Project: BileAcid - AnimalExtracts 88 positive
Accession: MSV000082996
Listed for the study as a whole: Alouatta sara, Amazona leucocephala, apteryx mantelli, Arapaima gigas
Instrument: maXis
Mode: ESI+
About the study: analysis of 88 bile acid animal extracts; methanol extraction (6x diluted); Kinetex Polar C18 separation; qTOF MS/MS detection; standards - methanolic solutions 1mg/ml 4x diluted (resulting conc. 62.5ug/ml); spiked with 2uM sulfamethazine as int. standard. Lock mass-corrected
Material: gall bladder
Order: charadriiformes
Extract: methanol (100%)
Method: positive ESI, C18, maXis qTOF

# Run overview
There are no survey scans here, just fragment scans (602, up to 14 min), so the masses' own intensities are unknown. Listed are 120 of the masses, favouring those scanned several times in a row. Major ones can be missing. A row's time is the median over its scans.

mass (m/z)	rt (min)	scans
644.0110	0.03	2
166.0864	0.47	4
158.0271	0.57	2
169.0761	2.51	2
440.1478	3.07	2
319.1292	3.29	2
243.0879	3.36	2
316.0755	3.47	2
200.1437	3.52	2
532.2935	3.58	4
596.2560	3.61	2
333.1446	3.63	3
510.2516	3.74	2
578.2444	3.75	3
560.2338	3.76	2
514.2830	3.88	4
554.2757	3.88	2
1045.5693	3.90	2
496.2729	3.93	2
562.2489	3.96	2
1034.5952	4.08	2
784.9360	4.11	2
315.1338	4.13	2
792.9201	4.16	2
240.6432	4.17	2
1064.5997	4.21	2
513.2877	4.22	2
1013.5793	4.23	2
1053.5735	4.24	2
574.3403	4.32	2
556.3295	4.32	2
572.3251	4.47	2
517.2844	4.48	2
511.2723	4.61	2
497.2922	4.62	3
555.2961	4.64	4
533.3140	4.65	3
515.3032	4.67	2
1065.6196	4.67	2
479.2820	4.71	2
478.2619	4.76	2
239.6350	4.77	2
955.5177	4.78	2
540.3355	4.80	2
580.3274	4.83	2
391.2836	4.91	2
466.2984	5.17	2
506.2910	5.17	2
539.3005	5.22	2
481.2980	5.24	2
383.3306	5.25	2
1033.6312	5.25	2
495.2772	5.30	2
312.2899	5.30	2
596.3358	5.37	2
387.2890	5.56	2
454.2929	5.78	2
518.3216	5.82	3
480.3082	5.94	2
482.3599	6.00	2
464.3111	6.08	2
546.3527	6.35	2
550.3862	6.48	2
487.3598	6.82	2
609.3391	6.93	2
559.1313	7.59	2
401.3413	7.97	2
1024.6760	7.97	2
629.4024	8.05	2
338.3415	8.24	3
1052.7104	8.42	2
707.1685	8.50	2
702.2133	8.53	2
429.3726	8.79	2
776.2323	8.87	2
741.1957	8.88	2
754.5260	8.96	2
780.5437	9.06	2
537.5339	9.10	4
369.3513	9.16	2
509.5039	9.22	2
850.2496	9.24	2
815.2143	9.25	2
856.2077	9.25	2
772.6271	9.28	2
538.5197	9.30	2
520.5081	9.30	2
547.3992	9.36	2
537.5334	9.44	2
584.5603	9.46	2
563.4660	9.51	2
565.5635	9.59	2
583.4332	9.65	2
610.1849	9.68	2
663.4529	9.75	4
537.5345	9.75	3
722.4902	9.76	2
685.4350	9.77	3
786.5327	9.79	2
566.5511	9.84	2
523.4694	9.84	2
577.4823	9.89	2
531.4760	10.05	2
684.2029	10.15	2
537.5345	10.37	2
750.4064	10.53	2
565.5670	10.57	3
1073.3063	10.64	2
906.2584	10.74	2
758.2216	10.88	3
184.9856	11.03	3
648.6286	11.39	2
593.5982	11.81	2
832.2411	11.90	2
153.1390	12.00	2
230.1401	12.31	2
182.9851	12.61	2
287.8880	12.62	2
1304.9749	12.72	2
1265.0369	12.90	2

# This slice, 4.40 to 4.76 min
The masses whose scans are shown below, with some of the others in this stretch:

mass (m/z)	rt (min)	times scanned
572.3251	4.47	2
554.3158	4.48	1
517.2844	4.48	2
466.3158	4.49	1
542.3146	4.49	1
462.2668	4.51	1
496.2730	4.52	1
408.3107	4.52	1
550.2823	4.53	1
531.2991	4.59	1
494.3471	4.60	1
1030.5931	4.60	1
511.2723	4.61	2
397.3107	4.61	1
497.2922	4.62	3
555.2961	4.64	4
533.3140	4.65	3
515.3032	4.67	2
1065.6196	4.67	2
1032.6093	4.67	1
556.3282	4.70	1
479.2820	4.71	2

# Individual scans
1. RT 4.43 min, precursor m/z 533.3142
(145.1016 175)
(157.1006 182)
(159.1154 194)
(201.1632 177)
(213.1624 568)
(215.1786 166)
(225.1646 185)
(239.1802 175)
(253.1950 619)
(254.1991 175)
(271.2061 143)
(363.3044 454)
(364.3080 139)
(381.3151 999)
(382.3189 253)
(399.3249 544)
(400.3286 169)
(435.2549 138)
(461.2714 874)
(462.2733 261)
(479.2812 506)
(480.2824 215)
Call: The ion is C27H49O8S+.

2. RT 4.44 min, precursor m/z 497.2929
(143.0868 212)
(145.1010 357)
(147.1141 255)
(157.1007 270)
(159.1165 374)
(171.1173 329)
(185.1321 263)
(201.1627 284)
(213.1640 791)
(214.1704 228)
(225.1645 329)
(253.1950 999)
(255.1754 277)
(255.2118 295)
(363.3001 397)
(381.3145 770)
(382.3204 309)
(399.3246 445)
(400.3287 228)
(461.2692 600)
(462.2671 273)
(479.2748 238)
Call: The ion is C27H45O6S+.

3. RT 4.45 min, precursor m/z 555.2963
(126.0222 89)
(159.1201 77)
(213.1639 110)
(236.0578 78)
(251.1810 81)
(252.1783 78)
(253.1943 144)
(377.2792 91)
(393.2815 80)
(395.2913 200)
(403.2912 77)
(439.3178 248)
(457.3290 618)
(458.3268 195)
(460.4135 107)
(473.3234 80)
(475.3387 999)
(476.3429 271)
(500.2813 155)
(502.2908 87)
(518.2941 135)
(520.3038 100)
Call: Ion C27H48NaO8S+, likely [M+Na]+ of C27H48O8S; structure open.
Fragment ions: 159.1201 C9H19S+ | 213.1639 C16H21+ | 251.1810 C14H28NaS+ | 253.1943 C19H25+ | 393.2815 C24H41O2S+ (C3H7NaO6 lost) | 457.3290 C27H46NaO4+ (H2O4S lost) | 473.3234 C27H46NaO5+ (H2O3S lost) | 475.3387 C27H48NaO5+ (SO3 lost) | 500.2813 C26H44O7S+•

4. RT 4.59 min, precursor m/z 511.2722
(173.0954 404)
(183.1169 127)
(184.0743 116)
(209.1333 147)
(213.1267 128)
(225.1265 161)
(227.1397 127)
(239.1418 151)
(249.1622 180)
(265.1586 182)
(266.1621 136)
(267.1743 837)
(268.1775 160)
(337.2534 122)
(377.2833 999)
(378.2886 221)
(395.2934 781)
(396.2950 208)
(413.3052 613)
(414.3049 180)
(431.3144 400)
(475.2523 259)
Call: Ion formula probably C27H43O7S+.
Fragment ions: 173.0954 C12H13O+ | 183.1169 C14H15+ | 209.1333 C16H17+ | 213.1267 C15H17O+ | 225.1265 C16H17O+ | 265.1586 C19H21O+ | 267.1743 C19H23O+ | 337.2534 C24H33O+ | 413.3052 C27H41O3+ (H2O4S lost) | 431.3144 C27H43O4+ (SO3 lost) | 475.2523 C27H39O5S+ (2 H2O lost)

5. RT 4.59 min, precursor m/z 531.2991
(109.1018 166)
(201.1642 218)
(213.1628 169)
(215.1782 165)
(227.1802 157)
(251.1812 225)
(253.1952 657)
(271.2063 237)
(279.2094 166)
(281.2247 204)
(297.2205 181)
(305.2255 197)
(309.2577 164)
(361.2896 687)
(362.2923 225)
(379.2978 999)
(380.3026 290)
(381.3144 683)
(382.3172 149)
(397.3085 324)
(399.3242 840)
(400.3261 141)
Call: Ion formula probably C27H47O8S+. A better scan would help confirm this. Some main peaks are unassigned, so the spectrum may be mixed.

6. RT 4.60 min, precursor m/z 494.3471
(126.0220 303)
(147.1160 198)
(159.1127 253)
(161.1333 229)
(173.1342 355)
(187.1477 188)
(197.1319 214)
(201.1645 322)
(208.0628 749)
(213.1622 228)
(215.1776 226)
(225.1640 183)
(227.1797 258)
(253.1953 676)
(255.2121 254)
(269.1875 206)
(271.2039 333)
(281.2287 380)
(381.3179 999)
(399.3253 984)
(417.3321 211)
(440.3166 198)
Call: Ion formula probably C28H48NO6+.

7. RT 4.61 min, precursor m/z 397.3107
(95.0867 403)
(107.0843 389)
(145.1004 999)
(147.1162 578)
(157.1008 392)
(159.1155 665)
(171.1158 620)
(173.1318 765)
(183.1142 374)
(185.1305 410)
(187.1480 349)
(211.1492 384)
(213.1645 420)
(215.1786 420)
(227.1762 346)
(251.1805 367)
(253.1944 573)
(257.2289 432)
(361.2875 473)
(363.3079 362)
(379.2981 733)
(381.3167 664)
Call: The ion is C27H41O2+.

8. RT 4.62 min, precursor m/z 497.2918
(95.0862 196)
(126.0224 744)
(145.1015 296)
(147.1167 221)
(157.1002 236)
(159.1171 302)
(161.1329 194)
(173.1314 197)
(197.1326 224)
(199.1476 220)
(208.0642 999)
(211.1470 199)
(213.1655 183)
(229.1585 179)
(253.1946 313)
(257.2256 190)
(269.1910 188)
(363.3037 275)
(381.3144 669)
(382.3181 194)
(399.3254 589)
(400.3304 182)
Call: Ion formula probably C27H45O6S+. A better scan would help confirm this.
Fragment ions: 95.0862 C7H11+ | 145.1015 C11H13+ | 147.1167 C11H15+ | 157.1002 C12H13+ | 159.1171 C12H15+ | 161.1329 C12H17+ | 197.1326 C15H17+ | 199.1476 C15H19+ | 211.1470 C16H19+ | 229.1585 C16H21O+ | 253.1946 C19H25+ | 257.2256 C19H29+ | 399.3254 C27H43O2+ (H2O4S lost)

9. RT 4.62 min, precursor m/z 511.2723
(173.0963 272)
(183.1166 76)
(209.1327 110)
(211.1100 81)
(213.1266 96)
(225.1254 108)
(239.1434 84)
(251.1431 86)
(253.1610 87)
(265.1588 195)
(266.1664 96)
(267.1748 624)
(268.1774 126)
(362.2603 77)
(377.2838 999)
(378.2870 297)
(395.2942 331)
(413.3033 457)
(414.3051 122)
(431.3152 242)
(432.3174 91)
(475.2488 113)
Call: Ion formula probably C27H43O7S+.

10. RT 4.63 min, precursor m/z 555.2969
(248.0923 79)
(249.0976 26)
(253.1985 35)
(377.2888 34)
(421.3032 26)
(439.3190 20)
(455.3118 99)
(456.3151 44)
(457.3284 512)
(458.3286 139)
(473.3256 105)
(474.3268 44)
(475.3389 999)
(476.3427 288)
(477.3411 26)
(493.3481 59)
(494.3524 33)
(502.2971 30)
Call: Ion C27H48NaO8S+, likely [M+Na]+ of C27H48O8S; structure open. Class: Steroids and steroid derivatives.
Fragment ions: 457.3284 C27H46NaO4+ (H2O4S lost) | 475.3389 C27H48NaO5+ (SO3 lost)

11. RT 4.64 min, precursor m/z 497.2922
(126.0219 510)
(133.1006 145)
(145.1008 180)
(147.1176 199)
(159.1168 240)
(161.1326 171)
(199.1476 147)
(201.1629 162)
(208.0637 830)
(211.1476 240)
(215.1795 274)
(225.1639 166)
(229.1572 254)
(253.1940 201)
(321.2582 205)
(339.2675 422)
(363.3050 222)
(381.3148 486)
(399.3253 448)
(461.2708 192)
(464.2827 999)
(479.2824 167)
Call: The ion is C27H45O6S+. A better scan would help confirm this.
Fragment ions: 133.1006 C10H13+ | 145.1008 C11H13+ | 147.1176 C11H15+ | 159.1168 C12H15+ | 161.1326 C12H17+ | 199.1476 C15H19+ | 201.1629 C15H21+ | 211.1476 C16H19+ | 215.1795 C16H23+ | 225.1639 C17H21+ | 321.2582 C24H33+ | 339.2675 C24H35O+ | 399.3253 C27H43O2+ (H2O4S lost) | 461.2708 C27H41O4S+ (2 H2O lost) | 479.2824 C27H43O5S+ (H2O lost)

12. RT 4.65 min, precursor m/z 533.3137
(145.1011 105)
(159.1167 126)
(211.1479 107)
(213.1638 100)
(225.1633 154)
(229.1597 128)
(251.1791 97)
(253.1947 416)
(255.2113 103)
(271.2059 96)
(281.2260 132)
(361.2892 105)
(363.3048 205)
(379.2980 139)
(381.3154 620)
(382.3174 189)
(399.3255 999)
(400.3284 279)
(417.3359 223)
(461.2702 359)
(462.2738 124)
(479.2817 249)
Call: This mass peaks at the same time as that of scan 3, and together they fit one molecule, C27H48O8S, as [M+Na]+ there and [M+H]+ here. So this ion is probably C27H49O8S+.

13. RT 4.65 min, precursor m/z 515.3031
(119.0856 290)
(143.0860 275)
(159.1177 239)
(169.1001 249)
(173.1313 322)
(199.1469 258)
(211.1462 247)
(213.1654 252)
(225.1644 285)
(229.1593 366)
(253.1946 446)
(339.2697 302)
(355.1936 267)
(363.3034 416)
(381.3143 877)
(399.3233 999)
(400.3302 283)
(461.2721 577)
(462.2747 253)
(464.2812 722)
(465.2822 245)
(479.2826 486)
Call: The ion is C27H47O7S+.

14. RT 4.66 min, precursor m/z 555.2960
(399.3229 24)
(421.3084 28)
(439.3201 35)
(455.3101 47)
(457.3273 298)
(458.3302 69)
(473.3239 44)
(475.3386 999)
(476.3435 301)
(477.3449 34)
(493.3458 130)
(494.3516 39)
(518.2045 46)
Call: Ion C27H48NaO8S+, likely [M+Na]+ of C27H48O8S; structure open. Class: Steroids and steroid derivatives.
Fragment ions: 457.3273 C27H46NaO4+ (H2O4S lost) | 473.3239 C27H46NaO5+ (H2O3S lost) | 475.3386 C27H48NaO5+ (SO3 lost)

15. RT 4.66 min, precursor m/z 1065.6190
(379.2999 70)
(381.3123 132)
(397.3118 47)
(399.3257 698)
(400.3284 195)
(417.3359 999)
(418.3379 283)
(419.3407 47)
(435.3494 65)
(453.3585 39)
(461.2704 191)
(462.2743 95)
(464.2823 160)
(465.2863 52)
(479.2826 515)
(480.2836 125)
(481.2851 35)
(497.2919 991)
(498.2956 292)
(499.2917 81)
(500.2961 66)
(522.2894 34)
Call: The ion is C54H97O16S2+. Class: Steroids and steroid derivatives.
Structure candidates for C27H48O8S [2M+H]+, most likely first: 5b-Cyprinol sulfate, CC(CCCC(CO)COS(=O)(=O)O)C1CCC2C3C(O)CC4CC(O)CCC4(C)C3CC(O)C12C (0.24) | CC(CCCC(CO)COS(=O)(=O)O)C1CCC2C3C(O)CC4CC(O)CCC4(C)C3C(O)CC12C (0.07) | CC(CCCC(C)(O)COS(=O)(=O)O)C1CCC2C3C(O)CC4CC(O)CCC4(C)C3CC(O)C12C (0.03) | none of these (0.66)
Fragment ions: 379.2999 C27H39O+ | 399.3257 C27H43O2+ | 417.3359 C27H45O3+ | 435.3494 C24H51O4S+ | 461.2704 C27H41O4S+ | 479.2826 C27H43O5S+

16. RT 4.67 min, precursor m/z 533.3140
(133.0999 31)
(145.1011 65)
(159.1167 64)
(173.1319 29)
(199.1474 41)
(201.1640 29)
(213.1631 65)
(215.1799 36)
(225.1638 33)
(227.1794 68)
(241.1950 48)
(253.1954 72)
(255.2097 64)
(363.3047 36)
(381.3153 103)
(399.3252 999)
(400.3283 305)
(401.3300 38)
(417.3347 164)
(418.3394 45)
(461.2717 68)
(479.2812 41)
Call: This mass peaks at the same time as that of scan 3, and together they fit one molecule, C27H48O8S, as [M+Na]+ there and [M+H]+ here. That would make the ion C27H49O8S+.

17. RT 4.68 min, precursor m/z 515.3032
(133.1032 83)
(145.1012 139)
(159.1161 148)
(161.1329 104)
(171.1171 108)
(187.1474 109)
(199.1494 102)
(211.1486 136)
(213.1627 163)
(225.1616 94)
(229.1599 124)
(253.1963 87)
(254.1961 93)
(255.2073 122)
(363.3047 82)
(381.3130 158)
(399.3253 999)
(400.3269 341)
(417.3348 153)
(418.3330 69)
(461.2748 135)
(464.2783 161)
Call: The ion is C27H47O7S+. A better scan would help confirm this.

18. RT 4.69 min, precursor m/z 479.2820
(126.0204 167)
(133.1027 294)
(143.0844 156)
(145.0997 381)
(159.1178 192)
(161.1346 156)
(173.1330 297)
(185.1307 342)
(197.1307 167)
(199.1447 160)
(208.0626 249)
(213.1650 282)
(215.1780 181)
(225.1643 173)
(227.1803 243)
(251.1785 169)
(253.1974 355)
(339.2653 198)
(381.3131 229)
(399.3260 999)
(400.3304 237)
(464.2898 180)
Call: The ion is C27H43O5S+.

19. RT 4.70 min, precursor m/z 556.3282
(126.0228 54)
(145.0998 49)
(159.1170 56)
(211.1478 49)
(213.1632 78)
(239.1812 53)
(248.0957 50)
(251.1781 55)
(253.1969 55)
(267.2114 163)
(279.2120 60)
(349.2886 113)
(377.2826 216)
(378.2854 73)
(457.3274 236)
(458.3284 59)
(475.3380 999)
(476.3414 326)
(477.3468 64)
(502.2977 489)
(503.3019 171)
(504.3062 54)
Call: Ion formula probably C29H50NO7S+. A better scan would help confirm this.

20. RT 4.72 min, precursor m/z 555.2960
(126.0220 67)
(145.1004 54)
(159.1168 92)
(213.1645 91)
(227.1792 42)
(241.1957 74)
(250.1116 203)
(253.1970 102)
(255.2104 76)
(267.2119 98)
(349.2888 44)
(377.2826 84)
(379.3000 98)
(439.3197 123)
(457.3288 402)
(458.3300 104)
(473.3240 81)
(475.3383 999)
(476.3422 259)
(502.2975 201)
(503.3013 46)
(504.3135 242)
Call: Ion C27H48NaO8S+, likely [M+Na]+ of C27H48O8S; structure open.
Fragment ions: 145.1004 C11H13+ | 159.1168 C12H15+ | 213.1645 C16H21+ | 227.1792 C17H23+ | 241.1957 C18H25+ | 255.2104 C19H27+ | 267.2119 C15H32NaS+ | 379.3000 C22H44NaOS+ (C5H4O7 lost) | 457.3288 C27H46NaO4+ (H2O4S lost) | 473.3240 C27H46NaO5+ (H2O3S lost) | 475.3383 C27H48NaO5+ (SO3 lost)

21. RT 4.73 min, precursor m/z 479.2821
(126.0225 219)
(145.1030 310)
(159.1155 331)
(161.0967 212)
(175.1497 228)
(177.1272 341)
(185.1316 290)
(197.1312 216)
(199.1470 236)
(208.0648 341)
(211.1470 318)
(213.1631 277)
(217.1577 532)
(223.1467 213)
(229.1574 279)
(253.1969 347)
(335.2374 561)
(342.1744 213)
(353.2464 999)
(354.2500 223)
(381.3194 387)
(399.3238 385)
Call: The ion is C27H43O5S+. Another ion of the same compound would help confirm this.

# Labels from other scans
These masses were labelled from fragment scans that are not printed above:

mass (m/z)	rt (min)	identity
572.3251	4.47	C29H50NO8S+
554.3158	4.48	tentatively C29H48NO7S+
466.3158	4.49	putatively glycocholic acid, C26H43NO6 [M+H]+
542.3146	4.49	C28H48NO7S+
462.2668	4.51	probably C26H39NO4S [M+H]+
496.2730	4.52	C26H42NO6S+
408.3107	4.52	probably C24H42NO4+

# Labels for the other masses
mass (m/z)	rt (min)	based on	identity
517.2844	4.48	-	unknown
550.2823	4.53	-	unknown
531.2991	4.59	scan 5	tentatively C27H47O8S+ (the spectrum may be mixed)
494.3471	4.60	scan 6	tentatively C28H48NO6+
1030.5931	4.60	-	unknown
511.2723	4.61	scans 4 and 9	tentatively C27H43O7S+
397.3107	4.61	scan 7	probably C27H41O2+
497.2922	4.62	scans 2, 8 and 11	probably C27H45O6S+
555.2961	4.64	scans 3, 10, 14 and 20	probably C27H48O8S [M+Na]+
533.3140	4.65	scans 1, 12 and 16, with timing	probably [M+H]+ of the molecule that gives 555.2961 (C27H48O8S)
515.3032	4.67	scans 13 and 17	probably C27H47O7S+
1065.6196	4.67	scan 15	C54H97O16S2+
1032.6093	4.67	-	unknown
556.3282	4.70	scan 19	tentatively C29H50NO7S+
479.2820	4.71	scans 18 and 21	probably C27H43O5S+

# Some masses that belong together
- At 4.64 min, 2 masses probably come from one molecule, C27H48O8S: 555.2961 [M+Na]+ and 533.3140 [M+H]+.